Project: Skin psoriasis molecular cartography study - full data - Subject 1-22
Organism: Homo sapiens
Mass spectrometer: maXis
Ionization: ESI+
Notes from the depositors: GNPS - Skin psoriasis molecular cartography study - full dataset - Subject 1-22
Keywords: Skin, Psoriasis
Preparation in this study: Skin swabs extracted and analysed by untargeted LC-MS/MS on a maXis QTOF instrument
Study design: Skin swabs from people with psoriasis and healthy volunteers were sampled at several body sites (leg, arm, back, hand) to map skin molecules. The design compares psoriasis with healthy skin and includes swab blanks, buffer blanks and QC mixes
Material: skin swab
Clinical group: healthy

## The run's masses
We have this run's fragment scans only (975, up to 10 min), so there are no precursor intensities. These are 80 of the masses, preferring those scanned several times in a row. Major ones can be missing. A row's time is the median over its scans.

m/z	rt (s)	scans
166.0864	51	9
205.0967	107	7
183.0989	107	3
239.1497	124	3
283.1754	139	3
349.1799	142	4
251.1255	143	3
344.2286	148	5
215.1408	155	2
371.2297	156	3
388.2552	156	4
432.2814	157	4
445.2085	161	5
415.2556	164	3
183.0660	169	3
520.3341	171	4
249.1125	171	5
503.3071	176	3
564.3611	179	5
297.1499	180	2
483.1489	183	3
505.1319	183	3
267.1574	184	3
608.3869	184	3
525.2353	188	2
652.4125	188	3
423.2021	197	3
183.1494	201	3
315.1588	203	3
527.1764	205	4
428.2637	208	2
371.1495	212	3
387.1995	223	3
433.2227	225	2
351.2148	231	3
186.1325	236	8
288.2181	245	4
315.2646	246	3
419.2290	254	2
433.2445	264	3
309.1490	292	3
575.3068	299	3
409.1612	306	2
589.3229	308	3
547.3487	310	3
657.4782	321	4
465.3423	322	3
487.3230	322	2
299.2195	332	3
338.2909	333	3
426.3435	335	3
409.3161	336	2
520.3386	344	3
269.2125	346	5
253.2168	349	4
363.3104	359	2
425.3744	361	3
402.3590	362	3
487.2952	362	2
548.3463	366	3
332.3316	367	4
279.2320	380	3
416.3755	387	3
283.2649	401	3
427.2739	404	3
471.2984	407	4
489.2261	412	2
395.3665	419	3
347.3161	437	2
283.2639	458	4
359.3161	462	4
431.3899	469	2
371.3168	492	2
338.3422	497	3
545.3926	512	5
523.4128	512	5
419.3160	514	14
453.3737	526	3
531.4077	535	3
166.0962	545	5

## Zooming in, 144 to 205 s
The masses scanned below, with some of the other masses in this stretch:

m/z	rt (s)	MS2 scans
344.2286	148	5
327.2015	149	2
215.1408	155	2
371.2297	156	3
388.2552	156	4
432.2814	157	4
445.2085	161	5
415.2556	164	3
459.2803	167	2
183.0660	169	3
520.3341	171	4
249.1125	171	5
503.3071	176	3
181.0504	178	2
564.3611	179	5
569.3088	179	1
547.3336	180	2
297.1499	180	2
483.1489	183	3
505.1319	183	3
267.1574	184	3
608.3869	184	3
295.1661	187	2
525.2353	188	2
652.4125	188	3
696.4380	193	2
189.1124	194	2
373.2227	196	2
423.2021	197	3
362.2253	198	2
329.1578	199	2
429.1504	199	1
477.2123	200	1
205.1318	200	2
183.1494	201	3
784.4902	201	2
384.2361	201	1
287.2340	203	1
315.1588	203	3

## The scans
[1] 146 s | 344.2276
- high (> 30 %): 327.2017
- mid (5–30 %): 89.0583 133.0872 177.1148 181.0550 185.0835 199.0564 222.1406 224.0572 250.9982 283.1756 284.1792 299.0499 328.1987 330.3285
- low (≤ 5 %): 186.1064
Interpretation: Ion formula C14H34NO8+; adduct and structure open. Likely class: Organooxygen compounds.
Annotated peaks: 328.1987: C13H30NO8+ loss of CH4; 327.2017: C14H31O8+ loss of NH3; 283.1756: C12H27O7+ loss of C2H7NO

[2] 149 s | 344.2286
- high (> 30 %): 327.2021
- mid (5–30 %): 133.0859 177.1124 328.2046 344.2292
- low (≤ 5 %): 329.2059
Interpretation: Best structure, with high confidence: heptaethylene glycol, OCCOCCOCCOCCOCCOCCOCCO (C14H30O8, [M+NH4]+).
Chance of each structure for C14H30O8 [M+NH4]+: heptaethylene glycol, OCCOCCOCCOCCOCCOCCOCCO: 0.96; not listed: 0.04
Annotated peaks: 344.2292: C14H34NO8+ precursor; 327.2021: C14H31O8+ loss of NH3; 177.1124: C8H17O4+ (piece *CCOCCOCCOCCO); 133.0859: C6H13O3+ (piece *CCOCCOCCO)

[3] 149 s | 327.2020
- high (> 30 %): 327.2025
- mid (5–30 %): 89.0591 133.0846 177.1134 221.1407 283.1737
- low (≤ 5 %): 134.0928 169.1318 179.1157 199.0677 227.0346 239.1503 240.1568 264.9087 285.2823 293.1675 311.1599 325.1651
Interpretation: Comes out with scan 2, and the two masses fit one molecule, C14H30O8, as [M+NH4]+ there and [M+H]+ here. Likely heptaethylene glycol, OCCOCCOCCOCCOCCOCCOCCO (C14H30O8, [M+H]+). This scan alone may not settle the call.
Chance of each structure for C14H30O8 [M+H]+: heptaethylene glycol, OCCOCCOCCOCCOCCOCCOCCO: 0.79; CCOC(O)COCCOCCOCCOCCOCCO: 0.03; not listed: 0.18
Annotated peaks: 327.2025: C14H31O8+ precursor; 283.1737: C12H27O7+ loss of C2H4O; 239.1503: C10H23O6+ (piece *OCCOCCOCCOCCOCCO); 133.0846: C6H13O3+ (piece *CCOCCOCCO); 89.0591: C4H9O2+ (piece *CCOCCO)

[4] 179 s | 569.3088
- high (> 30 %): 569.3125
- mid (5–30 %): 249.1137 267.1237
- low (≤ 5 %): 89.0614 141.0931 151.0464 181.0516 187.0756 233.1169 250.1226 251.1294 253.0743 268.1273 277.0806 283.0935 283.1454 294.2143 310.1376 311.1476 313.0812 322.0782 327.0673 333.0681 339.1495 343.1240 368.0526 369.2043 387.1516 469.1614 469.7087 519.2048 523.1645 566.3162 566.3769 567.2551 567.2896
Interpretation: Tentative composition C24H50NaO13+. This ion alone may not settle the call.

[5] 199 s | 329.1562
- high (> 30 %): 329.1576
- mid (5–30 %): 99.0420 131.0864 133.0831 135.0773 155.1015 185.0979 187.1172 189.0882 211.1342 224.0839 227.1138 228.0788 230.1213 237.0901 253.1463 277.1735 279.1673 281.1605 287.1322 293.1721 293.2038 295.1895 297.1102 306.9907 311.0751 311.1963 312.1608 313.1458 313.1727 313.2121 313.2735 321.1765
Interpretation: Tentative composition C14H26NaO7+. This ion alone may not settle the call. Much of the strong signal is not assigned to this ion.

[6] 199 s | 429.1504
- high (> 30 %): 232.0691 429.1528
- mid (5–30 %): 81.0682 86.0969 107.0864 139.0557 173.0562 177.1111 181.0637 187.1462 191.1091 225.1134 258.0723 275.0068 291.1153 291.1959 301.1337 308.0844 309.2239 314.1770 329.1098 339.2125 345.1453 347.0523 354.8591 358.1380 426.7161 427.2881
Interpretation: By mass alone: 107.0864 C8H11+, 86.0969 C5H12N+. Possible markers: 86.0969 (leucine or isoleucine immonium).

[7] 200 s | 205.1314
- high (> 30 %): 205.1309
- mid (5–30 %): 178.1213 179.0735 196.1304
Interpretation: Tentative composition C10H18N2NaO+. This scan alone may not settle the call.

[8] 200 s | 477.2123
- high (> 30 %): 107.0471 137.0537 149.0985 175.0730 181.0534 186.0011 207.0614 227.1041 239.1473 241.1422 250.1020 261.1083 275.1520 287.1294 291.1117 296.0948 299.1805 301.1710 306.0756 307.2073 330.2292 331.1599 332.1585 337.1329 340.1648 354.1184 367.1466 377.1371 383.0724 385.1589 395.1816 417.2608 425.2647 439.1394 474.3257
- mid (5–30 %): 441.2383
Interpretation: Tentative composition C25H33O9+. This scan alone may not settle the call. Much of the strong signal is not assigned to this ion.

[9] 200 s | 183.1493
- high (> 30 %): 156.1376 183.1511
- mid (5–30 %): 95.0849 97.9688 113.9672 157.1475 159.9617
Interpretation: Neutral losses: HCN to 156.1376. By mass alone: 95.0849 C7H11+.

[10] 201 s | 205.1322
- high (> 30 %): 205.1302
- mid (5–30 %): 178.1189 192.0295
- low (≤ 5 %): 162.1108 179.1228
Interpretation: Tentative composition C10H18N2NaO+. This scan alone may not settle the call.

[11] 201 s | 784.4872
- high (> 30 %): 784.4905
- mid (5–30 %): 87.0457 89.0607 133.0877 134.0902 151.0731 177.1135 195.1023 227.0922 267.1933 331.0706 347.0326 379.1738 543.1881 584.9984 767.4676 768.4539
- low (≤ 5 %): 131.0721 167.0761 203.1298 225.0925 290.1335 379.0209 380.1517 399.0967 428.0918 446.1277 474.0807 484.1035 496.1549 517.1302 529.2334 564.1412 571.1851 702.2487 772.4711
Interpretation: Tentative composition C34H74NO18+.
Annotated peaks: 784.4905: C34H74NO18+ precursor; 768.4539: C33H70NO18+ loss of CH4; 767.4676: C34H71O18+ loss of NH3; 399.0967: C10H23O16+; 380.1517: C22H22NO5+; 379.1738: C20H27O7+; 267.1933: C16H27O3+; 227.0922: C11H15O5+; 225.0925: C15H13O2+; 203.1298: C13H17NO+•; 195.1023: C11H15O3+; 177.1135: C11H15NO+•; 89.0607: C4H9O2+

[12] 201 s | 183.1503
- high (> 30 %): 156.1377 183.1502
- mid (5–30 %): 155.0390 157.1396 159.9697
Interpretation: C10H19N2O+; most likely C10H18N2O as [M+H]+. No structure assigned.
Chance of each structure for C10H18N2O [M+H]+: 2-methyl-2-(oxolan-2-ylmethylamino)butanenitrile, CCC(C)(C#N)NCC1CCCO1: 0.04; 2-(oxolan-2-ylmethylamino)pentanenitrile, CCCC(C#N)NCC1CCCO1: 0.03; CN(CC1CCCO1)C(C)(C)C#N: 0.03; not listed: 0.90
Annotated peaks: 183.1502: C10H19N2O+ precursor; 156.1377: C9H18NO+ loss of HCN

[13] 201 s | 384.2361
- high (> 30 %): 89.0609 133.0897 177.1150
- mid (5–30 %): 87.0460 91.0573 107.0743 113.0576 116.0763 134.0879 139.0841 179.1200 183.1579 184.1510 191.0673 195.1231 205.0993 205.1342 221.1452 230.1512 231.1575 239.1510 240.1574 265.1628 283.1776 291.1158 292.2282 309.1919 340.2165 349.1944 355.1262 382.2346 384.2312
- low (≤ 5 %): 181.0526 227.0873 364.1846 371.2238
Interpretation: Tentative composition C20H34NO6+. This scan alone may not settle the call.

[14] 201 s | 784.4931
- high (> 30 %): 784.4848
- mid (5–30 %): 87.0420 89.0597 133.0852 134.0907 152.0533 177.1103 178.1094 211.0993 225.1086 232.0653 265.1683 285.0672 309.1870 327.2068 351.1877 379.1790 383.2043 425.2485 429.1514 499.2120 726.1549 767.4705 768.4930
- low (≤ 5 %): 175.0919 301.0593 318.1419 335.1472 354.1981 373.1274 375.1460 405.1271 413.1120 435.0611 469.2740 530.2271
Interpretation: Tentative composition C34H74NO18+. This scan alone may not settle the call.

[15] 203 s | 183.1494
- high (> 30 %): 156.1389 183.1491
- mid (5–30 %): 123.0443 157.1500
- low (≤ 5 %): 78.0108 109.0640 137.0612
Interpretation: Tentative composition C10H19N2O+.
Annotated peaks: 183.1491: C10H19N2O+ precursor; 156.1389: C9H18NO+ loss of HCN; 109.0640: C7H9O+ loss of C3H10N2

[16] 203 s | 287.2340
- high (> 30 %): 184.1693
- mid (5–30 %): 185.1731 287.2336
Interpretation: Tentative composition C15H31N2O3+. This scan alone may not settle the call.
Chance of each structure for C15H30N2O3 [M+H]+: carboxymethyl-dimethyl-[3-(octanoylamino)propyl]azanium, CCCCCCCC(=O)NCCC[N+](C)(C)CC(=O)[O-]: 0.29; not listed: 0.71
Annotated peaks: 287.2336: C15H31N2O3+ precursor; 184.1693: C11H22NO+ loss of C4H9NO2

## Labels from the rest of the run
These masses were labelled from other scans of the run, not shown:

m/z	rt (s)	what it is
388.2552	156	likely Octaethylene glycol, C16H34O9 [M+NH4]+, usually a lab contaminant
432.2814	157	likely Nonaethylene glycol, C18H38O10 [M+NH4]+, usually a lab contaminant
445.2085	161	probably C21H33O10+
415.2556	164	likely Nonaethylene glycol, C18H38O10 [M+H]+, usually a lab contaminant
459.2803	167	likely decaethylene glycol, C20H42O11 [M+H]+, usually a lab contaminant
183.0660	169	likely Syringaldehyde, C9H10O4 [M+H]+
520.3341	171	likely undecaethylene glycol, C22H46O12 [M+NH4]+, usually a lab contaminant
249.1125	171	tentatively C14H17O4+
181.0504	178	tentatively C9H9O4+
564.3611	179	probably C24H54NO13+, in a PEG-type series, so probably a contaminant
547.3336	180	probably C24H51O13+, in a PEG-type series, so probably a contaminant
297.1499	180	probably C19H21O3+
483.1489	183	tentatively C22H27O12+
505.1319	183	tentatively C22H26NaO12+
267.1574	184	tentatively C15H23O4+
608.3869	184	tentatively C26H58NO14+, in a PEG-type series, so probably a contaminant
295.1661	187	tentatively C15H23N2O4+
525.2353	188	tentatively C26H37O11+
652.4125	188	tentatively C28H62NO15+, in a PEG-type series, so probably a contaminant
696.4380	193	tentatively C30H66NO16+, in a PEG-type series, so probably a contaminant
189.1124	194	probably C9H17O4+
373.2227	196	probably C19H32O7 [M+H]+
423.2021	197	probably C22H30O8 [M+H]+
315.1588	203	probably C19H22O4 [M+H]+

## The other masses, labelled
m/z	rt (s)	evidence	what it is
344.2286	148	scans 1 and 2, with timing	probably [M+NH4]+ of the molecule that gives 327.2015 (likely heptaethylene glycol), usually a lab contaminant
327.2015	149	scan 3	likely heptaethylene glycol, C14H30O8 [M+H]+, usually a lab contaminant
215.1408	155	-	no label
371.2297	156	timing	probably [M+H]+ of the molecule that gives 388.2552 (likely Octaethylene glycol), usually a lab contaminant
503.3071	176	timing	probably [M+H]+ of the molecule that gives 520.3341 (likely undecaethylene glycol), usually a lab contaminant
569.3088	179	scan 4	tentatively C24H50NaO13+
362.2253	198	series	likely a PEG-type polymer or detergent, in a series 44.026 Da apart in neutral mass
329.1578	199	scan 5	tentatively C14H26NaO7+ (the spectrum may be mixed)
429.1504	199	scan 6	no label
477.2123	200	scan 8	tentatively C25H33O9+ (the spectrum may be mixed)
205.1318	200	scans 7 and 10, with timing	probably [M+Na]+ of the molecule that gives 183.1494 (C10H18N2O)
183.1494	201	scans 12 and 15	probably C10H18N2O [M+H]+
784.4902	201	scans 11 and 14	tentatively C34H74NO18+, in a PEG-type series, so probably a contaminant
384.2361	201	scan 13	tentatively C20H34NO6+, in a PEG-type series, so probably a contaminant
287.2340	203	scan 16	tentatively C15H31N2O3+

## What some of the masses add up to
- At 149 s, 2 masses probably come from one molecule, likely heptaethylene glycol (C14H30O8), usually a lab contaminant: 327.2015 [M+H]+ and 344.2286 [M+NH4]+.
- At 156 s, 2 masses probably come from one molecule, likely Octaethylene glycol (C16H34O9), usually a lab contaminant: 388.2552 [M+NH4]+ and 371.2297 [M+H]+.
- At 171 s, 2 masses probably come from one molecule, likely undecaethylene glycol (C22H46O12), usually a lab contaminant: 520.3341 [M+NH4]+ and 503.3071 [M+H]+.
- At 201 s, 2 masses probably come from one molecule, C10H18N2O: 183.1494 [M+H]+ and 205.1318 [M+Na]+.